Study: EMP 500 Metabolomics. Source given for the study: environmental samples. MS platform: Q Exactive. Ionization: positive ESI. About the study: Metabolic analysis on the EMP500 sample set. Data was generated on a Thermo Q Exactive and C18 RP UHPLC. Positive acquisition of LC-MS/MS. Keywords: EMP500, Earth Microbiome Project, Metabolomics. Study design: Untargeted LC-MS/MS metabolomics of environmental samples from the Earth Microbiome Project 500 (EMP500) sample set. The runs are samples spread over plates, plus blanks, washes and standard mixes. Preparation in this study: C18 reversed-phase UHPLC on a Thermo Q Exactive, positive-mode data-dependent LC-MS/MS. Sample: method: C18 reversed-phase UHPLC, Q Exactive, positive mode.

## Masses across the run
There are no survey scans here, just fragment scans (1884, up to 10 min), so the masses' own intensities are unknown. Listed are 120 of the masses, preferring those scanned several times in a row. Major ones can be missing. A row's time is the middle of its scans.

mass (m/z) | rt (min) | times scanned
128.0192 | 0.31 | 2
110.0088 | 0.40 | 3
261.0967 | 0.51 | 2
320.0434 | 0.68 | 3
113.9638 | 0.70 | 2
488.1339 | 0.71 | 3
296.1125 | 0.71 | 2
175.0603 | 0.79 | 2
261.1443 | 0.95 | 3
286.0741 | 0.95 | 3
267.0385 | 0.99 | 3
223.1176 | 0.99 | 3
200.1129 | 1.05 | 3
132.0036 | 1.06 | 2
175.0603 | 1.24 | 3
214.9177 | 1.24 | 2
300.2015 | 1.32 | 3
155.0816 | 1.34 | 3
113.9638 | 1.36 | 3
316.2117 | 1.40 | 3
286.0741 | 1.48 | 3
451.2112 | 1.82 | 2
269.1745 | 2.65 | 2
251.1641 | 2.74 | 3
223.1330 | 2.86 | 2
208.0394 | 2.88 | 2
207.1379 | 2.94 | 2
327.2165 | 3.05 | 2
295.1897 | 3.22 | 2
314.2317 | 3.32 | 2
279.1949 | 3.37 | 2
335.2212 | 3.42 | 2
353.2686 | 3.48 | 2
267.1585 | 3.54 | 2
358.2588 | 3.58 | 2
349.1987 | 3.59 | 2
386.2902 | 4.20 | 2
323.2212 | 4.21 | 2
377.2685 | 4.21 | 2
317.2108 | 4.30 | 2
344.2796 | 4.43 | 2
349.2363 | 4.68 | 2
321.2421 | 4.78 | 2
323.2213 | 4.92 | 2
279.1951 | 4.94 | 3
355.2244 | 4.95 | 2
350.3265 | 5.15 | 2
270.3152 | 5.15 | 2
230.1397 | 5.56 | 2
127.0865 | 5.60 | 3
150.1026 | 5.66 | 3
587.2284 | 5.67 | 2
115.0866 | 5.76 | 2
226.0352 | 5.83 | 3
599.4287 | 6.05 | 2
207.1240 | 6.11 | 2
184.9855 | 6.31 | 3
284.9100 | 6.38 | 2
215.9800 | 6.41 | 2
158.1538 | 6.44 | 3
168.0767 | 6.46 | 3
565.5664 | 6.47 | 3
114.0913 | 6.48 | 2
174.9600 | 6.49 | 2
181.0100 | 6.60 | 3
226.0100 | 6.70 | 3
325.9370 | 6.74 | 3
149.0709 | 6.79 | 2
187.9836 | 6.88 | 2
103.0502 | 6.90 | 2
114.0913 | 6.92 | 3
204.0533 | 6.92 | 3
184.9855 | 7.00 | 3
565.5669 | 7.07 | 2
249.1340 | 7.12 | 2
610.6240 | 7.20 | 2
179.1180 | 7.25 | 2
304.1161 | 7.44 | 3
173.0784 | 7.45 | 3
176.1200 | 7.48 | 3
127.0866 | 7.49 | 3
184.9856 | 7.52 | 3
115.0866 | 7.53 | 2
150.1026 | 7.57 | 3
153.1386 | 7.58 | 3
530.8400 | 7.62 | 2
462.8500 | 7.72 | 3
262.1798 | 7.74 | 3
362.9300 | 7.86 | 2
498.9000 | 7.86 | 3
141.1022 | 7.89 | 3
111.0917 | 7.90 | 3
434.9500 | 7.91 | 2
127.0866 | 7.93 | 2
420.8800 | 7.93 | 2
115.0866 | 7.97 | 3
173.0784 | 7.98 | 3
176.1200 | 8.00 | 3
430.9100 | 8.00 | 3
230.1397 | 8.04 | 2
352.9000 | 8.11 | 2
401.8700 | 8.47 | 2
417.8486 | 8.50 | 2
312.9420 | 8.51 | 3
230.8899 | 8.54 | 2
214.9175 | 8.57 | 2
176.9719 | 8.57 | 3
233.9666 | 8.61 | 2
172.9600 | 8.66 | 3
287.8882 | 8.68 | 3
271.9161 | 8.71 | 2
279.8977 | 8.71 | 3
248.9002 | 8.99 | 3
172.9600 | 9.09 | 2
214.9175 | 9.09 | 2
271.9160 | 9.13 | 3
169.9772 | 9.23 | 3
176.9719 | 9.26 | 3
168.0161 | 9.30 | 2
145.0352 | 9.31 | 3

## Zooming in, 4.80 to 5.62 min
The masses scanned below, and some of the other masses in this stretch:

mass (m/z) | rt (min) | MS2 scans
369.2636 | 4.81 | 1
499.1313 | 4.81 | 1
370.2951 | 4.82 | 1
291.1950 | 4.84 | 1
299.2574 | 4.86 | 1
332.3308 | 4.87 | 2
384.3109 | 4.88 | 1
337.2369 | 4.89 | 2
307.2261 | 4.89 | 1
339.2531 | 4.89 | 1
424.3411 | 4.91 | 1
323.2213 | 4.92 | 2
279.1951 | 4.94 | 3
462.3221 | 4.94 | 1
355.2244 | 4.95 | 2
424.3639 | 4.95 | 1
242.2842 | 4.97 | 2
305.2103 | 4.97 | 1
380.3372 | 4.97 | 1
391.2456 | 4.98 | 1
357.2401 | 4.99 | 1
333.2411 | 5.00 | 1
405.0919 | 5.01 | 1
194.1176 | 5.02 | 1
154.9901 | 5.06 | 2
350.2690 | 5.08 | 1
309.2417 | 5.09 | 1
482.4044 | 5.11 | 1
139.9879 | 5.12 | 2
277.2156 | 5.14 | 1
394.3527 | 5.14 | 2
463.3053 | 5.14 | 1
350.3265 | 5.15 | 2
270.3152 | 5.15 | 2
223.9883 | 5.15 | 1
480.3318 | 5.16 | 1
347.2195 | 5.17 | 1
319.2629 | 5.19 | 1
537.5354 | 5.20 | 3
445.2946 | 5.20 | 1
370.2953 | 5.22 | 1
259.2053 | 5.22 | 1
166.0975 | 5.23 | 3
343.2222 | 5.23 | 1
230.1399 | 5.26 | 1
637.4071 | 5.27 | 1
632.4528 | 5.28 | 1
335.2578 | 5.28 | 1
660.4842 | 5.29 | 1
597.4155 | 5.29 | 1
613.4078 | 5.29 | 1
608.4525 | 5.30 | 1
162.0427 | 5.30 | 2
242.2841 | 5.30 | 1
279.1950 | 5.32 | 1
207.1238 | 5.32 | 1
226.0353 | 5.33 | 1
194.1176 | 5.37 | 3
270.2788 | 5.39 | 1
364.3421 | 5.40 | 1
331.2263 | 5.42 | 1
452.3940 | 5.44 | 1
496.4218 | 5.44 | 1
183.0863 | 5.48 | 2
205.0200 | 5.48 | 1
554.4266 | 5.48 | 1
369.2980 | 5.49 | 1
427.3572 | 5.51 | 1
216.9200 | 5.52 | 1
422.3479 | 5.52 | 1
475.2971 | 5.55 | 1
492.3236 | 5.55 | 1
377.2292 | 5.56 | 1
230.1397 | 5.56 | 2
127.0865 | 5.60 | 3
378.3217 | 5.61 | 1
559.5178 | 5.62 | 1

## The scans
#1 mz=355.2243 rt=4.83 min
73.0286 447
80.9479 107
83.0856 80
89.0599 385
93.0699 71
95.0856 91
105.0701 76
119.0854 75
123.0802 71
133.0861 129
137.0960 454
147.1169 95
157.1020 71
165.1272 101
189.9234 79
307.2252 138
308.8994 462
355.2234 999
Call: Ion formula probably C21H32NaO3+. A better scan would help confirm this.
Ranked candidates for C21H32O3 [M+Na]+: 0.18 17alpha-hydroxypregnenolone, CC(=O)C1(O)CCC2C3CC=C4CC(O)CCC4(C)C3CCC21C; 0.05 Alfaxalone, CC(=O)C1CCC2C3CCC4CC(O)CCC4(C)C3C(=O)CC12C; 0.03 21-Hydroxypregnenolone, CC12CCC(O)CC1=CCC1C2CCC2(C)C(C(=O)CO)CCC12; 0.74 not listed
Peak assignments: 73.0286 = C3H5O2+; 83.0856 = C6H11+; 93.0699 = C7H9+; 95.0856 = C7H11+; 105.0701 = C8H9+; 119.0854 = C9H11+; 123.0802 = C8H11O+; 137.0960 = C9H13O+; 147.1169 = C11H15+; 157.1020 = C12H13+; 165.1272 = C11H17O+; 355.2234 = C21H32NaO3+ (precursor)

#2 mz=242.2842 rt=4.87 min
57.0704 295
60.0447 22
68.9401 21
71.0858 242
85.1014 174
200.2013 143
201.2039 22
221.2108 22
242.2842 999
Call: The ion is C16H36N+. Class: Organonitrogen compounds.
Peak assignments: 57.0704 = C4H9+; 71.0858 = C5H11+; 85.1014 = C6H13+; 242.2842 = C16H36N+ (precursor)

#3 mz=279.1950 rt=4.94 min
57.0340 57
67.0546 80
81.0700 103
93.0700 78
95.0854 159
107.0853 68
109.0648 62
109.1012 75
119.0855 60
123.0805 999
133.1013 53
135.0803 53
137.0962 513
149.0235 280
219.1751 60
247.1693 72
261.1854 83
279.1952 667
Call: The ion is C17H27O3+.
Peak assignments: 57.0340 = C3H5O+; 67.0546 = C5H7+; 81.0700 = C6H9+; 93.0700 = C7H9+; 95.0854 = C7H11+; 107.0853 = C8H11+; 109.0648 = C7H9O+; 109.1012 = C8H13+; 119.0855 = C9H11+; 123.0805 = C8H11O+; 133.1013 = C10H13+; 135.0803 = C9H11O+; 137.0962 = C9H13O+; 219.1751 = C15H23O+ loss of C2H4O2; 247.1693 = C16H23O2+ loss of CH4O; 261.1854 = C17H25O2+ loss of H2O; 279.1952 = C17H27O3+ (precursor)

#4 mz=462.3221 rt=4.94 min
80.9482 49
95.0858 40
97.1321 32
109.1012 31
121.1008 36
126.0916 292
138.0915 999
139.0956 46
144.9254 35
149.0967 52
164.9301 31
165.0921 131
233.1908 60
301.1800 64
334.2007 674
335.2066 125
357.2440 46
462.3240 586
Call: The ion is C27H44NO5+. A better scan would help confirm this.
Peak assignments: 149.0967 = C10H13O+; 165.0921 = C10H13O2+; 233.1908 = C16H25O+; 301.1800 = C19H25O3+; 334.2007 = C19H28NO4+; 357.2440 = C23H33O3+; 462.3240 = C27H44NO5+ (precursor)

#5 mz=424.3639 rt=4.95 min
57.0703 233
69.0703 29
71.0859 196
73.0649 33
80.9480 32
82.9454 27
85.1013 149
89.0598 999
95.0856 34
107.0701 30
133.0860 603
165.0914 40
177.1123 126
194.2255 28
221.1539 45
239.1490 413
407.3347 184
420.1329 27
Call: [M+NH4]+ of C22H46O6; a weak lead is Laureth-5, CCCCCCCCCCCCOCCOCCOCCOCCOCCO or something close to it. Class: Organooxygen compounds.
Peak assignments: 57.0703 = C4H9+; 71.0859 = C5H11+; 85.1013 = C6H13+; 165.0914 = C10H13O2+; 221.1539 = C14H21O2+; 239.1490 = C10H23O6+; 407.3347 = C22H47O6+ loss of NH3

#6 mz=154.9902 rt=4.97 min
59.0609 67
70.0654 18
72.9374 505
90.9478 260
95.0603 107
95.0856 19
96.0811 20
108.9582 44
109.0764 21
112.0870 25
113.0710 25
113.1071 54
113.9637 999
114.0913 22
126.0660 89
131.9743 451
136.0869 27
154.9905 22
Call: Likely inorganic or metal-containing ion.

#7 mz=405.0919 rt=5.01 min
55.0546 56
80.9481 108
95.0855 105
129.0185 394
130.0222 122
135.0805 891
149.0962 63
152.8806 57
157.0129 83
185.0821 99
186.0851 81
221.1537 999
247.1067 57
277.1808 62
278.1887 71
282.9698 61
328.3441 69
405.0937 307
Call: By mass alone: 95.0855 C7H11+, 55.0546 C4H7+.

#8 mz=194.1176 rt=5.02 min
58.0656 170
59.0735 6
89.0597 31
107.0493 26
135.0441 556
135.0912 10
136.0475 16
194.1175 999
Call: Ion C11H16NO2+, likely [M]+ of C11H16NO2; structure open.
Ranked candidates for C11H16NO2 [M]+: 0.57 (4-carboxyphenyl)methyl-trimethylazanium, C[N+](C)(C)Cc1ccc(C(=O)O)cc1; 0.06 (3-carboxyphenyl)methyl-trimethylazanium, C[N+](C)(C)Cc1cccc(C(=O)O)c1; 0.37 not listed
Peak assignments: 58.0656 = C3H8N+; 107.0493 = C7H7O+ loss of C4H9NO; 135.0441 = C8H7O2+ loss of C3H9N; 194.1175 = C11H16NO2+ (precursor)

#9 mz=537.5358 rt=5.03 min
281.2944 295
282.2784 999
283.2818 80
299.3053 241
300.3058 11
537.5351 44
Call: [M+H]+ of C34H68N2O2; a weak lead is N-[2-(hexadecanoylamino)ethyl]hexadecanamide, CCCCCCCCCCCCCCCC(=O)NCCNC(=O)CCCCCCCCCCCCCCC or something close to it.
Peak assignments: 281.2944 = C18H37N2+; 282.2784 = C18H36NO+; 299.3053 = C18H39N2O+; 537.5351 = C34H69N2O2+ (precursor)

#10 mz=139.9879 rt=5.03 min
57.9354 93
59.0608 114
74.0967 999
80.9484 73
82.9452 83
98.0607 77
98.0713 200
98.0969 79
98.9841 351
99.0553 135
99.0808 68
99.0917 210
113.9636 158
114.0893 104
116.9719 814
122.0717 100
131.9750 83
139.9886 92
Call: Likely inorganic or metal-containing ion. A better scan would help confirm this.

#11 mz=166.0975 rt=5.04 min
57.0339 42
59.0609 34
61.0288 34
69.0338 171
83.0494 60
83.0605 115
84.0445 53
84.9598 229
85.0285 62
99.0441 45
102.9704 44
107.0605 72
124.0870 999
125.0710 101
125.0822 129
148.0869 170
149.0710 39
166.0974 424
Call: Ion C8H12N3O+, likely [M+H]+ of C8H11N3O; structure open.
Peak assignments: 57.0339 = C3H5O+; 69.0338 = C4H5O+ loss of C4H7N3; 83.0494 = C5H7O+ loss of C3H5N3; 83.0605 = C4H7N2+ loss of C4H5NO; 84.0445 = C4H6NO+ loss of C4H6N2; 107.0605 = C6H7N2+ loss of C2H5NO; 124.0870 = C6H10N3+ loss of C2H2O; 125.0710 = C6H9N2O+ loss of C2H3N; 148.0869 = C8H10N3+ loss of H2O; 166.0974 = C8H12N3O+ (precursor)

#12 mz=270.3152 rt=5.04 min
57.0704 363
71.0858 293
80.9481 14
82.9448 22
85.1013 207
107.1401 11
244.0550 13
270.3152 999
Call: The ion is C18H40N+. Class: Organonitrogen compounds.
Peak assignments: 57.0704 = C4H9+; 71.0858 = C5H11+; 85.1013 = C6H13+; 270.3152 = C18H40N+ (precursor)

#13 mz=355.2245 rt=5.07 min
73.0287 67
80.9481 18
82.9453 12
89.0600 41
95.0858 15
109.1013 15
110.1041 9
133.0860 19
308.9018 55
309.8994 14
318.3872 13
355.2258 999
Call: Ion formula probably C23H31O3+. A better scan would help confirm this.
Ranked candidates for C23H32O4 [M+H-H2O]+: 0.10 Prorenoate, CC12CCC(=O)C=C1C1CC1C1C2CCC2(C)C1CCC2(O)CCC(=O)O; 0.90 not listed
Peak assignments: 73.0287 = C3H5O2+; 95.0858 = C7H11+; 109.1013 = C8H13+; 355.2258 = C23H31O3+ (precursor)

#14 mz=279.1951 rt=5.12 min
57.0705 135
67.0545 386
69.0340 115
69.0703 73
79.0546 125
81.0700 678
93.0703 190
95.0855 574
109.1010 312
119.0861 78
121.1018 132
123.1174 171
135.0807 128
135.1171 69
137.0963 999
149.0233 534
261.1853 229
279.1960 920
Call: The ion is C17H27O3+.
Peak assignments: 57.0705 = C4H9+; 67.0545 = C5H7+; 69.0340 = C4H5O+; 69.0703 = C5H9+; 79.0546 = C6H7+; 81.0700 = C6H9+; 93.0703 = C7H9+; 95.0855 = C7H11+; 109.1010 = C8H13+; 119.0861 = C9H11+; 121.1018 = C9H13+; 123.1174 = C9H15+; 135.0807 = C9H11O+; 135.1171 = C10H15+; 137.0963 = C9H13O+; 261.1853 = C17H25O2+ loss of H2O; 279.1960 = C17H27O3+ (precursor)

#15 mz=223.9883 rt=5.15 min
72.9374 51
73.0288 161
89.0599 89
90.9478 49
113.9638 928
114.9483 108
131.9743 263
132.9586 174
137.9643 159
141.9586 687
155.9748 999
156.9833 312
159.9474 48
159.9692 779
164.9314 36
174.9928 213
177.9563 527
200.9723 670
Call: Likely inorganic or metal-containing ion.

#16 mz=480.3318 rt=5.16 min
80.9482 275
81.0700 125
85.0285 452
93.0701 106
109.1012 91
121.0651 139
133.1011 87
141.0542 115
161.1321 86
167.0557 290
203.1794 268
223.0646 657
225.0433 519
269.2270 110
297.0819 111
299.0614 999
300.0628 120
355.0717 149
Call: Ion formula probably C27H46NO6+.

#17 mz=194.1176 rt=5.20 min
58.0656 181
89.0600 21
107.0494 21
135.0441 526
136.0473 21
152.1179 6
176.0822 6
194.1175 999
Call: Ion C11H16NO2+, likely [M]+ of C11H16NO2; structure open.
Ranked candidates for C11H16NO2 [M]+: 0.57 (4-carboxyphenyl)methyl-trimethylazanium, C[N+](C)(C)Cc1ccc(C(=O)O)cc1; 0.06 (3-carboxyphenyl)methyl-trimethylazanium, C[N+](C)(C)Cc1cccc(C(=O)O)c1; 0.37 not listed
Peak assignments: 58.0656 = C3H8N+; 107.0494 = C7H7O+ loss of C4H9NO; 135.0441 = C8H7O2+ loss of C3H9N; 194.1175 = C11H16NO2+ (precursor)

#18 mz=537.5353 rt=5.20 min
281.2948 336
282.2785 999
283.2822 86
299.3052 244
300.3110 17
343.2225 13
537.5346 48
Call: [M+H]+ of C34H68N2O2; a weak lead is N-[2-(hexadecanoylamino)ethyl]hexadecanamide, CCCCCCCCCCCCCCCC(=O)NCCNC(=O)CCCCCCCCCCCCCCC or something close to it.
Peak assignments: 281.2948 = C18H37N2+; 282.2785 = C18H36NO+; 299.3052 = C18H39N2O+; 537.5346 = C34H69N2O2+ (precursor)

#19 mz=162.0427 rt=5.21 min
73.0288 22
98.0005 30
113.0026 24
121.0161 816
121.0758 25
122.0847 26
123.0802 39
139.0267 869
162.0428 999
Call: Probably not a sample metabolite as such: calcium adduct ion, CaC2H10N4O2+.

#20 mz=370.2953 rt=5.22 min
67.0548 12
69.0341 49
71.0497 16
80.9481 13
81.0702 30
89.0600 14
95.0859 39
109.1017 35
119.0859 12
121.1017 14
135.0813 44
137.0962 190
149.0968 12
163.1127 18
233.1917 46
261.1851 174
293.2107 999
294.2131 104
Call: Ion C21H40NO4+, likely [M+NH4]+ of C21H36O4; structure open.
Peak assignments: 69.0341 = C4H5O+; 135.0813 = C9H11O+; 137.0962 = C9H13O+; 293.2107 = C18H29O3+

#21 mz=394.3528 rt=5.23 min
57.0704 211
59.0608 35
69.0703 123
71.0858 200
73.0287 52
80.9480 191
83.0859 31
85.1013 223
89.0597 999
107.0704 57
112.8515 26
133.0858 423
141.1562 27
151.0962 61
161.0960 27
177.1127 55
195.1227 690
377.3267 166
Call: Ion C21H48NO5+, likely [M+NH4]+ of C21H44O5; structure open. Class: Organooxygen compounds.
Peak assignments: 57.0704 = C4H9+; 69.0703 = C5H9+; 71.0858 = C5H11+; 73.0287 = C3H5O2+; 85.1013 = C6H13+; 107.0704 = C4H11O3+; 151.0962 = C6H15O4+; 195.1227 = C8H19O5+; 377.3267 = C21H45O5+ loss of NH3

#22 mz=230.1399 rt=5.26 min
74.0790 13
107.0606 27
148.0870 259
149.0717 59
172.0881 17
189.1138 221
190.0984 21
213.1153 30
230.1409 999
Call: The ion is C12H16N5+. Class: Diazines.
Peak assignments: 107.0606 = C6H7N2+; 148.0870 = C8H10N3+ loss of C4H6N2; 189.1138 = C10H13N4+ loss of C2H3N; 230.1409 = C12H16N5+ (precursor)

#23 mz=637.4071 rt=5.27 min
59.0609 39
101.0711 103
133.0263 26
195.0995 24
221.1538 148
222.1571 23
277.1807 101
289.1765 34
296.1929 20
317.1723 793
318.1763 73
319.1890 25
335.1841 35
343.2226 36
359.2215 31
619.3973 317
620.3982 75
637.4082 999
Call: Ion formula probably C37H58NaO7+.
Peak assignments: 221.1538 = C14H21O2+; 277.1807 = C17H25O3+; 289.1765 = C16H26NaO3+; 317.1723 = C17H26NaO4+; 343.2226 = C20H32NaO3+; 619.3973 = C37H56NaO6+ loss of H2O; 637.4082 = C37H58NaO7+ (precursor)

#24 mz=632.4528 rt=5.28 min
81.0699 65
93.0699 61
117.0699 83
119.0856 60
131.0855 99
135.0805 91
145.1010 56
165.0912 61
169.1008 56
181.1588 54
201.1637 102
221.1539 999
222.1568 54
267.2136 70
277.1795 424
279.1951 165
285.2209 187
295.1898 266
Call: Formula candidates: C37H62NO7+, score 0.68. Under C37H62NO7+: fragments: 295.1898 C17H27O4+, 285.2209 C20H29O+, 279.1951 C17H27O3+, 277.1795 C17H25O3+, 221.1539 C14H21O2+, 201.1637 C15H21+, 181.1588 C12H21O+, 169.1008 C13H13+, 165.0912 C10H13O2+, 145.1010 C11H13+, 135.0805 C9H11O+, 131.0855 C10H11+, 119.0856 C9H11+, 117.0699 C9H9+, 93.0699 C7H9+, 81.0699 C6H9+.

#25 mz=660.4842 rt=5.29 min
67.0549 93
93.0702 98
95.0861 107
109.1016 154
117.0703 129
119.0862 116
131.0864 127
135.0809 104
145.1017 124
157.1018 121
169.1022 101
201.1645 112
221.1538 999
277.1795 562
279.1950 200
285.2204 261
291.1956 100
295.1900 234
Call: Formula candidates: C39H66NO7+, score 0.66. Under C39H66NO7+: fragment formulas: 295.1900 C17H27O4+, 291.1956 C18H27O3+, 285.2204 C20H29O+, 279.1950 C17H27O3+, 277.1795 C17H25O3+, 221.1538 C14H21O2+, 201.1645 C15H21+, 169.1022 C13H13+, 157.1018 C12H13+, 145.1017 C11H13+, 135.0809 C9H11O+, 131.0864 C10H11+, 119.0862 C9H11+, 117.0703 C9H9+, 109.1016 C8H13+, 95.0861 C7H11+, 93.0702 C7H9+, 67.0549 C5H7+.

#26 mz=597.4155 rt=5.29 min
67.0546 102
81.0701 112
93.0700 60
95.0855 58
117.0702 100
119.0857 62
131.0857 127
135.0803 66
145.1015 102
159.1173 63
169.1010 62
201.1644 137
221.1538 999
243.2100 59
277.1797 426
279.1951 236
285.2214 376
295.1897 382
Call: Ion formula probably C37H57O6+.
Peak assignments: 67.0546 = C5H7+; 81.0701 = C6H9+; 93.0700 = C7H9+; 95.0855 = C7H11+; 117.0702 = C9H9+; 119.0857 = C9H11+; 131.0857 = C10H11+; 135.0803 = C9H11O+; 145.1015 = C11H13+; 159.1173 = C12H15+; 169.1010 = C13H13+; 201.1644 = C15H21+; 221.1538 = C14H21O2+; 243.2100 = C18H27+; 277.1797 = C17H25O3+; 279.1951 = C17H27O3+; 285.2214 = C20H29O+; 295.1897 = C17H27O4+

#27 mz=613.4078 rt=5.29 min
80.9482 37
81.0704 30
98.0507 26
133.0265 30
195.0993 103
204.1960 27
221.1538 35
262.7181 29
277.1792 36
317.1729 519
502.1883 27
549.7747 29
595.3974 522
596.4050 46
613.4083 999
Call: Ion formula probably C35H58NaO7+.
Peak assignments: 81.0704 = C6H9+; 133.0265 = C6H6NaO2+; 195.0993 = C9H16NaO3+; 221.1538 = C14H21O2+; 595.3974 = C35H56NaO6+ loss of H2O; 613.4083 = C35H58NaO7+ (precursor)

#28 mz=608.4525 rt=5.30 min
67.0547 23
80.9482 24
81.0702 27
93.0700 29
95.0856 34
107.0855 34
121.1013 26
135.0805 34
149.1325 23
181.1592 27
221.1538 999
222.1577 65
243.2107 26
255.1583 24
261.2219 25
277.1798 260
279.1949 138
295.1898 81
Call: Ion formula probably C35H62NO7+.
Peak assignments: 221.1538 = C14H21O2+; 277.1798 = C17H25O3+; 279.1949 = C17H27O3+; 295.1898 = C17H27O4+

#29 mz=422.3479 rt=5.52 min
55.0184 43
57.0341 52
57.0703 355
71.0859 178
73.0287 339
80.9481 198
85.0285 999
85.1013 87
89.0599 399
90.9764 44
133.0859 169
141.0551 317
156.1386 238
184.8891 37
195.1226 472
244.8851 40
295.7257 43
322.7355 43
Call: Ion formula probably C22H48NO6+. A better scan would help confirm this.
Peak assignments: 55.0184 = C3H3O+; 57.0341 = C3H5O+; 57.0703 = C4H9+; 71.0859 = C5H11+; 73.0287 = C3H5O2+; 85.0285 = C4H5O2+; 85.1013 = C6H13+; 141.0551 = C7H9O3+; 156.1386 = C9H18NO+; 195.1226 = C8H19O5+

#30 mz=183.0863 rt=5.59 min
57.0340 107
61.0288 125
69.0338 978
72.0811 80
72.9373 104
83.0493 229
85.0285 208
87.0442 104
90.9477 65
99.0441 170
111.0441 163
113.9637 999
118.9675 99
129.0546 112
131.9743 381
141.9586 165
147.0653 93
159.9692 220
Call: Ion C6H15O6+, likely [M+H]+ of C6H14O6; structure open.
Ranked candidates for C6H14O6 [M+H]+: 0.47 Mannitol, OCC(O)C(O)C(O)C(O)CO; 0.53 not listed
Peak assignments: 57.0340 = C3H5O+; 61.0288 = C2H5O2+; 69.0338 = C4H5O+; 83.0493 = C5H7O+; 85.0285 = C4H5O2+; 87.0442 = C4H7O2+; 99.0441 = C5H7O2+; 111.0441 = C6H7O2+; 129.0546 = C6H9O3+ loss of 3 H2O; 147.0653 = C6H11O4+ loss of 2 H2O

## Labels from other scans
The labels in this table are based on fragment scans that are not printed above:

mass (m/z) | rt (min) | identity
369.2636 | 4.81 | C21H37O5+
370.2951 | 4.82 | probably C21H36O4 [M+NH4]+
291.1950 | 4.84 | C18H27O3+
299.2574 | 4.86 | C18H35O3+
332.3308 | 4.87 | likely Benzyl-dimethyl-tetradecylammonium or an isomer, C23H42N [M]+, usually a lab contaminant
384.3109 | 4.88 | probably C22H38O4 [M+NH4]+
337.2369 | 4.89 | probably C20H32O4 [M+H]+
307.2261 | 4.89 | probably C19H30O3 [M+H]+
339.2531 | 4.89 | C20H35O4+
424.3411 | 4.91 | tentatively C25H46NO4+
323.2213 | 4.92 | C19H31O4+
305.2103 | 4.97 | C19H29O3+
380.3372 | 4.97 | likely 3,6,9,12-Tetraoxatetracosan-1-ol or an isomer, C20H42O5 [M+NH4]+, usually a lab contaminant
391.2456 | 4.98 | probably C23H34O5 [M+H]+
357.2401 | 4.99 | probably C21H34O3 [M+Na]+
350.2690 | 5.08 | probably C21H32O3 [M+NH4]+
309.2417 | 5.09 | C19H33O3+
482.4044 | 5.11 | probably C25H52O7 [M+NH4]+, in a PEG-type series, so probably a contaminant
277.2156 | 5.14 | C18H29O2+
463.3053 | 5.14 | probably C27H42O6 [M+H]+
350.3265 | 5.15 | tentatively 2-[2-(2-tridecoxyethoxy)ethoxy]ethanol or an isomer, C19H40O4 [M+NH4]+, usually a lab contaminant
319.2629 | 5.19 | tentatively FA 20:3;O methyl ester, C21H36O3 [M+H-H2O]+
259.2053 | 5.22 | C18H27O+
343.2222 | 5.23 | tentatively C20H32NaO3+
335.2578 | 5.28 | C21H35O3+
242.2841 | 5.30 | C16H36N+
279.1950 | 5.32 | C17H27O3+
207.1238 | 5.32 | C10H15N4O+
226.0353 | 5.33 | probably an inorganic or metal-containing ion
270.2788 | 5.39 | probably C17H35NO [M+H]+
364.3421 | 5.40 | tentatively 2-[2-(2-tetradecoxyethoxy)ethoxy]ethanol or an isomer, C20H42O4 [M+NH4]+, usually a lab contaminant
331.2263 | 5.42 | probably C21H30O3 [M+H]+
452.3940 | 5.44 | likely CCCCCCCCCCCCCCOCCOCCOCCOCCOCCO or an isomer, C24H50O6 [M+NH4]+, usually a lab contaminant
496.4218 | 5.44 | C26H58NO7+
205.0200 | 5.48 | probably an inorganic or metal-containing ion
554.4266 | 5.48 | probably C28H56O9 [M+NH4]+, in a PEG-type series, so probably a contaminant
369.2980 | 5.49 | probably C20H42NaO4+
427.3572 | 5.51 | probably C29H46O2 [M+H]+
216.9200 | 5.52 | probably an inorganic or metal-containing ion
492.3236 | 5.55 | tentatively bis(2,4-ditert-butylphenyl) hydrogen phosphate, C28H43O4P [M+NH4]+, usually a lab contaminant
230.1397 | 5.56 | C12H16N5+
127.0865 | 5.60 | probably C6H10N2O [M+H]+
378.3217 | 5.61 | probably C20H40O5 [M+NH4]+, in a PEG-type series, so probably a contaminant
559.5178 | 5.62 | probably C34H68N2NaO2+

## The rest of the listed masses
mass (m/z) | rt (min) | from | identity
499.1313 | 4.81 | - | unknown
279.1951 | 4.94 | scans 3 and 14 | C17H27O3+
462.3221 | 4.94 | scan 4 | probably C27H44NO5+
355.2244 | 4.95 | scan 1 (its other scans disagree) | tentatively C21H32NaO3+
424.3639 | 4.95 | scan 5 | tentatively Laureth-5 or an isomer, C22H46O6 [M+NH4]+, usually a lab contaminant
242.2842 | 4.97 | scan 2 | C16H36N+
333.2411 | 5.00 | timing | probably [M+H]+ of the molecule that gives 350.2690 (C21H32O3)
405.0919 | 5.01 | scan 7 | unknown
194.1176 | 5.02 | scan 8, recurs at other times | probably C11H16NO2 [M]+ (perhaps background, or a peak's tail)
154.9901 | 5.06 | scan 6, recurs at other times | probably an inorganic or metal-containing ion (perhaps background, or a peak's tail)
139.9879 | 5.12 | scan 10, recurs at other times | probably an inorganic or metal-containing ion (perhaps background, or a peak's tail)
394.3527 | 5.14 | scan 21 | probably C21H44O5 [M+NH4]+, in a PEG-type series, so probably a contaminant
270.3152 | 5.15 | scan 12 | C18H40N+
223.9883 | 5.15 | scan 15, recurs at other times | probably an inorganic or metal-containing ion (perhaps background, or a peak's tail)
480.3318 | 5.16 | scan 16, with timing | probably [M+NH4]+ of the molecule that gives 463.3053 (C27H42O6)
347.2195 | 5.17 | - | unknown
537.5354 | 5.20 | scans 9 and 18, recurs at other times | tentatively N-[2-(hexadecanoylamino)ethyl]hexadecanamide or an isomer, C34H68N2O2 [M+H]+, usually a lab contaminant (perhaps background, or a peak's tail)
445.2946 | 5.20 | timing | probably [M+H-H2O]+ of the molecule that gives 463.3053 (C27H42O6)
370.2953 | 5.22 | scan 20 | probably C21H36O4 [M+NH4]+
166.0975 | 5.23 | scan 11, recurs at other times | probably C8H11N3O [M+H]+ (perhaps background, or a peak's tail)
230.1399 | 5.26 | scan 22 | C12H16N5+
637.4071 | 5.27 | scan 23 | tentatively C37H58NaO7+
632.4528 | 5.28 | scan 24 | unknown
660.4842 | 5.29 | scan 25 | unknown
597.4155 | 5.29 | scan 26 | tentatively C37H57O6+
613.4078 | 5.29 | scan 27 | tentatively C35H58NaO7+
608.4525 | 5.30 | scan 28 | tentatively C35H62NO7+
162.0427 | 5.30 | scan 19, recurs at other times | probably a calcium adduct ion (perhaps background, or a peak's tail)
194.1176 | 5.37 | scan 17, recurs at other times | probably C11H16NO2 [M]+ (perhaps background, or a peak's tail)
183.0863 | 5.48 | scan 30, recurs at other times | probably C6H14O6 [M+H]+ (perhaps background, or a peak's tail)
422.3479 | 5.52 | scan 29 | tentatively C22H48NO6+, in a PEG-type series, so probably a contaminant
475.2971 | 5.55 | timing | probably [M+H]+ of the molecule that gives 492.3236 (C28H43O4P), usually a lab contaminant
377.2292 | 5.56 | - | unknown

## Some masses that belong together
- At 5.08 min, 2 masses probably come from one molecule, C21H32O3: 350.2690 [M+NH4]+ and 333.2411 [M+H]+.
- At 5.14 min, 3 masses probably come from one molecule, C27H42O6: 463.3053 [M+H]+, 480.3318 [M+NH4]+ and 445.2946 [M+H-H2O]+.
- At 5.55 min, 2 masses probably come from one molecule, tentatively bis(2,4-ditert-butylphenyl) hydrogen phosphate (C28H43O4P), usually a lab contaminant: 492.3236 [M+NH4]+ and 475.2971 [M+H]+.